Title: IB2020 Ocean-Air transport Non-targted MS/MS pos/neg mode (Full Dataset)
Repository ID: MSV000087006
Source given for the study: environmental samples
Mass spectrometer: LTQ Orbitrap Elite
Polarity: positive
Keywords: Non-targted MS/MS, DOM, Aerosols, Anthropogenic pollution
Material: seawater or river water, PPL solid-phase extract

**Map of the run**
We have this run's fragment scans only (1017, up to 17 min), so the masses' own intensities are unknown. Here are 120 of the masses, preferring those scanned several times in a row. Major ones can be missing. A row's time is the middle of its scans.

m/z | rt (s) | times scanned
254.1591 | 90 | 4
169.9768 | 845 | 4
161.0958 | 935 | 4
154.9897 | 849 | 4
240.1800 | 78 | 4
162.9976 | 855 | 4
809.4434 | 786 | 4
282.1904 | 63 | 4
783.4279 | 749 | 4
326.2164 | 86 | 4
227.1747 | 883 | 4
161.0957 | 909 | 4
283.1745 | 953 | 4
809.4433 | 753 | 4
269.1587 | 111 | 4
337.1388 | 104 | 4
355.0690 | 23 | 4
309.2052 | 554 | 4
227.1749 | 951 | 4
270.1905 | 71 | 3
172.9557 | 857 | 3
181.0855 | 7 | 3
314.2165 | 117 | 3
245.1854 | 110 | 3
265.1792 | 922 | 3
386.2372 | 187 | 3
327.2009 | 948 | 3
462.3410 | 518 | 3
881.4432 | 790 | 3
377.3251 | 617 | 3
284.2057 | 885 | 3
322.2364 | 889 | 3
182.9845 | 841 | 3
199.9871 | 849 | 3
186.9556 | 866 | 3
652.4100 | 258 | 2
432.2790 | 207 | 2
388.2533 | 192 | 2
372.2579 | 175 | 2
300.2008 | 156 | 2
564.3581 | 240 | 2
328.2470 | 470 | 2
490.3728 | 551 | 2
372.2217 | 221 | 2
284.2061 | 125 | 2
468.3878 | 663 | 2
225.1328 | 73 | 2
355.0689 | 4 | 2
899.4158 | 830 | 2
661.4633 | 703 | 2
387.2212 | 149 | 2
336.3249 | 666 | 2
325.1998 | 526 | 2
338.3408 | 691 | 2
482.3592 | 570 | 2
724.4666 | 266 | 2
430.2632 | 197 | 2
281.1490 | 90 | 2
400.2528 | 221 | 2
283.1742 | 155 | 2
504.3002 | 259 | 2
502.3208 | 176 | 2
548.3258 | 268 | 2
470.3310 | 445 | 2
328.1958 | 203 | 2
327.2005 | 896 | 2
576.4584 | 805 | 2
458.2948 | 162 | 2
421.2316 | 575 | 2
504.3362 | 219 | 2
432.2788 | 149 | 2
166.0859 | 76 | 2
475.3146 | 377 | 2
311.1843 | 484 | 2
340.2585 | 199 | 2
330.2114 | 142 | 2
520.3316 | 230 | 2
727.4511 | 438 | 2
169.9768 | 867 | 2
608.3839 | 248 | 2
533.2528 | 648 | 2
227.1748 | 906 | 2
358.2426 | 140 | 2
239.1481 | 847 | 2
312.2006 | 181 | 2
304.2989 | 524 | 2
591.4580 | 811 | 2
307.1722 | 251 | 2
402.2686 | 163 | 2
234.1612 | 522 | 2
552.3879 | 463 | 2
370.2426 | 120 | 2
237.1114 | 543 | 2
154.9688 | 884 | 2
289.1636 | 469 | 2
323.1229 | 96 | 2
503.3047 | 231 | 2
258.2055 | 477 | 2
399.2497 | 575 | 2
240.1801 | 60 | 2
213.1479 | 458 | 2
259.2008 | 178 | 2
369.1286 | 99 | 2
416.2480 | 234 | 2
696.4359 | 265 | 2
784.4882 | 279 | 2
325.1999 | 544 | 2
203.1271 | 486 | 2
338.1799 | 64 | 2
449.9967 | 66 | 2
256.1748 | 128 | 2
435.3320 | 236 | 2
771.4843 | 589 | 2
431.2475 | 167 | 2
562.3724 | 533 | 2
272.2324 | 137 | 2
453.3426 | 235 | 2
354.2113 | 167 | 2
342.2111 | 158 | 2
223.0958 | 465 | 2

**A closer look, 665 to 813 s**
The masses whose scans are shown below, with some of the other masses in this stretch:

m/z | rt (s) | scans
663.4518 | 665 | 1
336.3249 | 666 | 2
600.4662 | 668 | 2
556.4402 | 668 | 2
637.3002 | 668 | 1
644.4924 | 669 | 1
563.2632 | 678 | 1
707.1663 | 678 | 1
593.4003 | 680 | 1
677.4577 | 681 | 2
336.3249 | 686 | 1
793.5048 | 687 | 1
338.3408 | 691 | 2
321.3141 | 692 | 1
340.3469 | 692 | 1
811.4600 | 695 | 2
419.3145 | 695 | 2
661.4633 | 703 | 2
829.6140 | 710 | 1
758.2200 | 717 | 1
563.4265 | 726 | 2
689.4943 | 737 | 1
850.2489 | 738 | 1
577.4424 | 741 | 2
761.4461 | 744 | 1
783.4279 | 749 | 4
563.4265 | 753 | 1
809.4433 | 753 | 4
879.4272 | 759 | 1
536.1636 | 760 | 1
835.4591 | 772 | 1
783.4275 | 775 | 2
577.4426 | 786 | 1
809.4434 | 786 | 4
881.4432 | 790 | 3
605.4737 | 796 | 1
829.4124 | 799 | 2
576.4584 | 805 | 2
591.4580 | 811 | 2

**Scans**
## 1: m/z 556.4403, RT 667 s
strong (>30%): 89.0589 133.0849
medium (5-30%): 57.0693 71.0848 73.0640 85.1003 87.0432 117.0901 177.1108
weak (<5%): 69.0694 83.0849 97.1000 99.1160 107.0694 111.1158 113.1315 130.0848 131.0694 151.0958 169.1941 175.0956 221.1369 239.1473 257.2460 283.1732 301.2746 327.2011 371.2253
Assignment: [M+NH4]+ of C28H58O9; a weak lead is Octaethylene glycol monododecyl ether, CCCCCCCCCCCCOCCOCCOCCOCCOCCOCCOCCOCCO or something close to it.
Fragment ions: 57.0693: C4H9+; 71.0848: C5H11+; 73.0640: C4H9O+; 85.1003: C6H13+; 87.0432: C4H7O2+; 89.0589: C4H9O2+; 107.0694: C4H11O3+; 117.0901: C6H13O2+; 133.0849: C6H13O3+; 177.1108: C8H17O4+

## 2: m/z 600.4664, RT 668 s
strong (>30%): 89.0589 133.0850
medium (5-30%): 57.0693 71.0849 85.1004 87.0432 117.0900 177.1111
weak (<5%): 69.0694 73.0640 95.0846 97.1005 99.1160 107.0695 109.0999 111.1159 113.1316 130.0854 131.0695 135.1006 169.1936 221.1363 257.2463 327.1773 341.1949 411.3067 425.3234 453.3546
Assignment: [M+NH4]+ of Polidocanol (C30H62O10); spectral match. CCCCCCCCCCCCOCCOCCOCCOCCOCCOCCOCCOCCOCCO Chain isomers are possible.
Fragment ions: 57.0693: C4H9+; 69.0694: C5H9+; 71.0849: C5H11+; 73.0640: C4H9O+; 85.1004: C6H13+; 87.0432: C4H7O2+; 89.0589: C4H9O2+; 97.1005: C7H13+; 99.1160: C7H15+; 107.0695: C4H11O3+; 111.1159: C8H15+; 113.1316: C8H17+; 117.0900: C6H13O2+; 131.0695: C6H11O3+; 133.0850: C6H13O3+; 135.1006: C6H15O3+; 169.1936: C12H25+; 177.1111: C8H17O4+; 221.1363: C10H21O5+; 257.2463: C16H33O2+

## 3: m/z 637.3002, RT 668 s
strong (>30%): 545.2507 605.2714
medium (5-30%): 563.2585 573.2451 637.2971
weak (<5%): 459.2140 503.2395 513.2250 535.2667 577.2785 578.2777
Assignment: C37H41N4O6+; most likely C37H40N4O6 as [M+H]+. No structure assigned. Class: Tetrapyrroles and derivatives.
Possible structures for C37H40N4O6 [M+H]+ (probability): 26% C=Cc1c(C)c2cc3nc(c(CC(=O)OC)c4nc(cc5[nH]c(cc1[nH]2)c(C)c5CC)C(C)=C4C(=O)OC)C(=CCC(=O)OC)C3C; 3% C=Cc1c(C)c2cc3nc(c(CCC(=O)OC)c4nc(cc5[nH]c(cc1[nH]2)c(C)c5CC)C(C)=C4C(=O)OC)C(CCC(=O)O)=C3C; 71% none of these
Fragment ions: 545.2507: C34H33N4O3+ (loss of C3H8O3); 573.2451: C35H33N4O4+; 605.2714: C36H37N4O5+ (loss of CH4O); 637.2971: C37H41N4O6+ precursor

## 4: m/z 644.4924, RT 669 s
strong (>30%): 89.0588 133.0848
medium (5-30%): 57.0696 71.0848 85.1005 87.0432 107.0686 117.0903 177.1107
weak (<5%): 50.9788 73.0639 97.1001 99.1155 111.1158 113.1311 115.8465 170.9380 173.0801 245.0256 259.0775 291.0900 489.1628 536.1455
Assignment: [M+NH4]+ of C32H66O11; a weak lead is CCCCCCCCCCCCOCCOCCOCCOCCOCCOCCOCCOCCOCCOCCO or something close to it.
Fragment ions: 57.0696: C4H9+; 71.0848: C5H11+; 85.1005: C6H13+; 87.0432: C4H7O2+; 89.0588: C4H9O2+; 107.0686: C4H11O3+; 111.1158: C8H15+; 113.1311: C8H17+; 117.0903: C6H13O2+; 133.0848: C6H13O3+; 177.1107: C8H17O4+

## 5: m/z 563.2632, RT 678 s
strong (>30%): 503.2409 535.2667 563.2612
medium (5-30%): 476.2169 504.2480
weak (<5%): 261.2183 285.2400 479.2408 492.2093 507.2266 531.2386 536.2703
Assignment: Best ion formula, uncertain: C34H35N4O4+. Class: Tetrapyrroles and derivatives.
Possible structures for C34H34N4O4 [M+H]+ (probability): 20% C=CC1=C(C)c2cc3[nH]c(cc4nc(cc5[nH]c(cc1n2)c(C)c5CCC(=O)O)C(CCOC=O)=C4C)c(C)c3C=C; 80% none of these
Fragment ions: 503.2409: C32H31N4O2+ (loss of C2H4O2); 535.2667: C33H35N4O3+ (loss of CO); 563.2612: C34H35N4O4+ precursor

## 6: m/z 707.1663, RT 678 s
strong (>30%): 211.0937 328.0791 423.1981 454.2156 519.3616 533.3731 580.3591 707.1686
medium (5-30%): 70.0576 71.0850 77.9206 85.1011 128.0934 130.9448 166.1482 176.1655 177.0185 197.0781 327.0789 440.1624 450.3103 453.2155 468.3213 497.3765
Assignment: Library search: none. No formula scored well. By mass alone: 85.1011 C6H13+, 71.0850 C5H11+.

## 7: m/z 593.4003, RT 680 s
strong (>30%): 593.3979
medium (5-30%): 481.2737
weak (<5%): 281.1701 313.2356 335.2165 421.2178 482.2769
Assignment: C32H58NaO8+; most likely C32H58O8 as [M+Na]+. No structure assigned.
Fragment ions: 281.1701: C14H26NaO4+; 313.2356: C18H33O4+; 335.2165: C18H32NaO4+; 421.2178: C21H34NaO7+ (loss of C11H24O); 481.2737: C24H42NaO8+ (loss of C8H16); 593.3979: C32H58NaO8+ precursor

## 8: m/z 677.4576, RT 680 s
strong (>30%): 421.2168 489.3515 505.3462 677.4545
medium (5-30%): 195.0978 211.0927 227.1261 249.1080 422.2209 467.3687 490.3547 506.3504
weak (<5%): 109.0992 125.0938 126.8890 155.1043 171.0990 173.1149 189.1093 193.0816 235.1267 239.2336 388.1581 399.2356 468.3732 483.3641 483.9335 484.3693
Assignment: Best ion formula, uncertain: C37H66NaO9+.
Fragment ions: 195.0978: C9H16NaO3+; 211.0927: C9H16NaO4+; 227.1261: C12H19O4+; 249.1080: C12H18NaO4+; 399.2356: C21H35O7+; 421.2168: C21H34NaO7+; 489.3515: C28H50NaO5+ (loss of C9H16O4); 505.3462: C28H50NaO6+ (loss of C9H16O3); 677.4545: C37H66NaO9+ precursor

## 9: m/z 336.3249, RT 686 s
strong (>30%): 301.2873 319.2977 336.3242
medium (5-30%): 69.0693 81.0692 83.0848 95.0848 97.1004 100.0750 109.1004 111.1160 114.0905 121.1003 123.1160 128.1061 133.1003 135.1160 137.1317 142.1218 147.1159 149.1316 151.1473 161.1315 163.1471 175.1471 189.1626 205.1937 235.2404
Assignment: Composition C22H42NO+; not identified further.
Fragment ions: 69.0693: C5H9+; 81.0692: C6H9+; 83.0848: C6H11+; 95.0848: C7H11+; 97.1004: C7H13+; 100.0750: C5H10NO+; 109.1004: C8H13+; 111.1160: C8H15+; 114.0905: C6H12NO+; 121.1003: C9H13+; 123.1160: C9H15+; 128.1061: C7H14NO+; 133.1003: C10H13+; 135.1160: C10H15+; 137.1317: C10H17+ (loss of C12H25NO); 142.1218: C8H16NO+ (loss of C14H26); 147.1159: C11H15+; 149.1316: C11H17+ (loss of C11H25NO); 151.1473: C11H19+ (loss of C11H23NO); 161.1315: C12H17+; 163.1471: C12H19+ (loss of C10H23NO); 175.1471: C13H19+; 205.1937: C15H25+ (loss of C7H17NO); 235.2404: C17H31+ (loss of C5H11NO); 301.2873: C22H37+ (loss of H2O + NH3); 319.2977: C22H39O+ (loss of NH3); 336.3242: C22H42NO+ precursor

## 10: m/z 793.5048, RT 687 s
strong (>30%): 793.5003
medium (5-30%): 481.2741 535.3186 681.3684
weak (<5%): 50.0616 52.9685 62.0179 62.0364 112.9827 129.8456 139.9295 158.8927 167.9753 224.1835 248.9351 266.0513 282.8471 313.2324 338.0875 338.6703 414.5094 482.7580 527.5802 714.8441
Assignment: Best ion formula, uncertain: C42H74NaO12+. This scan alone may not settle the call.

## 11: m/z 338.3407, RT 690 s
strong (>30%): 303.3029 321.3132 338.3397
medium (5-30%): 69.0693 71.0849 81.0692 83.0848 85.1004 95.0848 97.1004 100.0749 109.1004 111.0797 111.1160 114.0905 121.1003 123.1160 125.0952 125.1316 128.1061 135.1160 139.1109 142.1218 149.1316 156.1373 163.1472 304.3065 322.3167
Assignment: Lipid FA 22:1 amide (C22H43NO, [M+H]+), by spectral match.
Fragment ions: 69.0693: C5H9+; 71.0849: C5H11+; 81.0692: C6H9+; 83.0848: C6H11+; 85.1004: C6H13+; 95.0848: C7H11+; 97.1004: C7H13+; 100.0749: C5H10NO+; 109.1004: C8H13+; 111.0797: C7H11O+; 111.1160: C8H15+; 114.0905: C6H12NO+; 121.1003: C9H13+; 123.1160: C9H15+; 125.0952: C8H13O+; 125.1316: C9H17+; 128.1061: C7H14NO+; 135.1160: C10H15+; 139.1109: C9H15O+ (loss of C13H29N); 142.1218: C8H16NO+ (loss of C14H28); 149.1316: C11H17+; 156.1373: C9H18NO+ (loss of C13H26); 163.1472: C12H19+; 303.3029: C22H39+ (loss of H2O + NH3); 321.3132: C22H41O+ (loss of NH3); 338.3397: C22H44NO+ precursor

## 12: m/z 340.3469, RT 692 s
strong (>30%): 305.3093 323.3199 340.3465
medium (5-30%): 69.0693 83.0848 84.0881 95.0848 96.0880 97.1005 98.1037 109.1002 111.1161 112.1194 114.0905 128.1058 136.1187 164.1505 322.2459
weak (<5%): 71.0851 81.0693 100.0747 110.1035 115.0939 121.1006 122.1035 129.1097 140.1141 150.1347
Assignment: Best ion formula, uncertain: C22H44NO+. The selected precursor is its M+2 isotope peak.

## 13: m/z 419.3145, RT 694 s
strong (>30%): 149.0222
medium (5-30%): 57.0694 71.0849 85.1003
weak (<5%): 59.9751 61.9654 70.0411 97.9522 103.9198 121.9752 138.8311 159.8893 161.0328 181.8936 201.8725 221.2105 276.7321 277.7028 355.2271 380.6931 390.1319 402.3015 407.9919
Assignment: [M+H]+ of C26H42O4; probably Diisononyl phthalate, CC(C)CCCCCCOC(=O)c1ccccc1C(=O)OCCCCCCC(C)C or a near isomer. Class: Benzene and substituted derivatives. This scan alone may not settle the call.
Possible structures for C26H42O4 [M+H]+ (probability): 40% Diisononyl phthalate, CC(C)CCCCCCOC(=O)c1ccccc1C(=O)OCCCCCCC(C)C; 7% Dinonyl phthalate, CCCCCCCCCOC(=O)c1ccccc1C(=O)OCCCCCCCCC; 5% 2-(16-methylheptadecoxycarbonyl)benzoic acid, CC(C)CCCCCCCCCCCCCCCOC(=O)c1ccccc1C(=O)O; 4% Octyl decyl phthalate, CCCCCCCCCCOC(=O)c1ccccc1C(=O)OCCCCCCCC; 4% 2-(15-methylheptadecoxycarbonyl)benzoic acid, CCC(C)CCCCCCCCCCCCCCOC(=O)c1ccccc1C(=O)O; 40% none of these
Fragment ions: 57.0694: C4H9+; 71.0849: C5H11+; 85.1003: C6H13+; 149.0222: C8H5O3+

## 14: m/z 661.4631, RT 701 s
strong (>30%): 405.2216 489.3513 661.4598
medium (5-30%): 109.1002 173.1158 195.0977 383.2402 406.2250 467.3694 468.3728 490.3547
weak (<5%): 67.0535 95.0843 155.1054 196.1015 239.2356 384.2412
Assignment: Best ion formula, uncertain: C37H66NaO8+.
Fragment ions: 109.1002: C8H13+; 173.1158: C9H17O3+; 195.0977: C9H16NaO3+; 383.2402: C21H35O6+; 405.2216: C21H34NaO6+; 489.3513: C28H50NaO5+ (loss of C9H16O3); 661.4598: C37H66NaO8+ precursor

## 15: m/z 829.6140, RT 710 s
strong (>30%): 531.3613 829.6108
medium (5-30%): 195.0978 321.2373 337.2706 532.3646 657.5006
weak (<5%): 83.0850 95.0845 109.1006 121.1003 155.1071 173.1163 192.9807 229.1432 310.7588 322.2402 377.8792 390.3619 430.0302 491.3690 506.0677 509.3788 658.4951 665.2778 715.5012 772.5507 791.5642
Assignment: Best ion formula, uncertain: C48H86NaO9+.
Fragment ions: 195.0978: C9H16NaO3+; 321.2373: C18H34NaO3+; 337.2706: C21H37O3+; 531.3613: C30H52NaO6+; 657.5006: C39H70NaO6+ (loss of C9H16O3); 829.6108: C48H86NaO9+ precursor

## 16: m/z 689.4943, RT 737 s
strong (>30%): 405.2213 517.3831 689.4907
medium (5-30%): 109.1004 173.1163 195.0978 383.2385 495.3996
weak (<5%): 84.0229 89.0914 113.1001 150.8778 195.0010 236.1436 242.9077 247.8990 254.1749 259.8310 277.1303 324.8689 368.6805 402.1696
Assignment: Best ion formula, uncertain: C39H70NaO8+.
Fragment ions: 109.1004: C8H13+; 173.1163: C9H17O3+; 195.0978: C9H16NaO3+; 383.2385: C19H36NaO6+; 405.2213: C21H34NaO6+; 517.3831: C30H54NaO5+ (loss of C9H16O3); 689.4907: C39H70NaO8+ precursor

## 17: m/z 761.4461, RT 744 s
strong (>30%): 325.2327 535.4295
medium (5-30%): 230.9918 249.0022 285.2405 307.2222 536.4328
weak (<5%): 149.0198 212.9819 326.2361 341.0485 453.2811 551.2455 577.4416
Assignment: A weak lead: SQDG 28:0, C37H70O12S, [M+Na]+.
Fragment ions: 285.2405: C17H33O3+; 307.2222: C17H32NaO3+; 325.2327: C17H34NaO4+; 535.4295: C31H60NaO5+

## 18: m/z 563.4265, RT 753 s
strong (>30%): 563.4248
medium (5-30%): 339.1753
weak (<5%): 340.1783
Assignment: Best ion formula, uncertain: C32H60NaO6+. This scan alone may not settle the call.
Fragment ions: 339.1753: C16H28NaO6+; 563.4248: C32H60NaO6+ precursor

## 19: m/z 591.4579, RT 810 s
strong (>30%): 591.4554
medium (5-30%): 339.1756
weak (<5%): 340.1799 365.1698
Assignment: Best ion formula, uncertain: C34H64NaO6+. Class: Fatty Acyls.
Fragment ions: 339.1756: C16H28NaO6+; 591.4554: C34H64NaO6+ precursor

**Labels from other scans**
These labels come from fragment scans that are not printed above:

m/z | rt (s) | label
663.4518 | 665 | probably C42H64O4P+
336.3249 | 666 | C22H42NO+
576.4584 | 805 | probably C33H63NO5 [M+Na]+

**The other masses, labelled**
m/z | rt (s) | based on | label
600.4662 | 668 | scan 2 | putatively Polidocanol or an isomer, C30H62O10 [M+NH4]+, usually a lab contaminant
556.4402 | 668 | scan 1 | tentatively Octaethylene glycol monododecyl ether or an isomer, C28H58O9 [M+NH4]+, usually a lab contaminant
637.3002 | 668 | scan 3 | probably C37H40N4O6 [M+H]+
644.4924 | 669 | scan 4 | tentatively CCCCCCCCCCCCOCCOCCOCCOCCOCCOCCOCCOCCOCCOCCO or an isomer, C32H66O11 [M+NH4]+, usually a lab contaminant
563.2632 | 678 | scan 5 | tentatively C34H35N4O4+
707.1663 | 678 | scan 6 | not assigned
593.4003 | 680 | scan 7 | probably C32H58O8 [M+Na]+
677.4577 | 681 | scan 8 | tentatively C37H66NaO9+
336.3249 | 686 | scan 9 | C22H42NO+
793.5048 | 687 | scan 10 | tentatively C42H74NaO12+
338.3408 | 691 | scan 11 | putatively FA 22:1 amide, C22H43NO [M+H]+, usually a lab contaminant
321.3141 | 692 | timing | probably [M+H-NH3]+ of the molecule that gives 338.3408 (putatively FA 22:1 amide), usually a lab contaminant
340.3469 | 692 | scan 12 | perhaps an isotope peak of C22H44NO+
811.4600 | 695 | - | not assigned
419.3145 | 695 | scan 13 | likely Diisononyl phthalate or an isomer, C26H42O4 [M+H]+, usually a lab contaminant
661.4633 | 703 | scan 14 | tentatively C37H66NaO8+
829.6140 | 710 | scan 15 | tentatively C48H86NaO9+
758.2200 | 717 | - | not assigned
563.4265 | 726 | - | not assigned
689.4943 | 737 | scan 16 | tentatively C39H70NaO8+
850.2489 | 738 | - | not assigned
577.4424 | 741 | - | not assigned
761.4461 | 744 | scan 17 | tentatively SQDG 28:0, C37H70O12S [M+Na]+
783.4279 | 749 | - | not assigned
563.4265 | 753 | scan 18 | tentatively C32H60NaO6+
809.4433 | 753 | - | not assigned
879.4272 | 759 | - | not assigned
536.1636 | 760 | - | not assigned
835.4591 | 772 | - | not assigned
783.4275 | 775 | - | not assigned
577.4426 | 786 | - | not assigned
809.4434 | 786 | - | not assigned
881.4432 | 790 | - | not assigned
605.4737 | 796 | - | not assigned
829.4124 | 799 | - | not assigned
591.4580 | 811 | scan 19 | tentatively C34H64NaO6+

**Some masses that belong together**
- At 691 s, 2 masses probably come from one molecule, putatively FA 22:1 amide (C22H43NO), usually a lab contaminant: 338.3408 [M+H]+ and 321.3141 [M+H-NH3]+.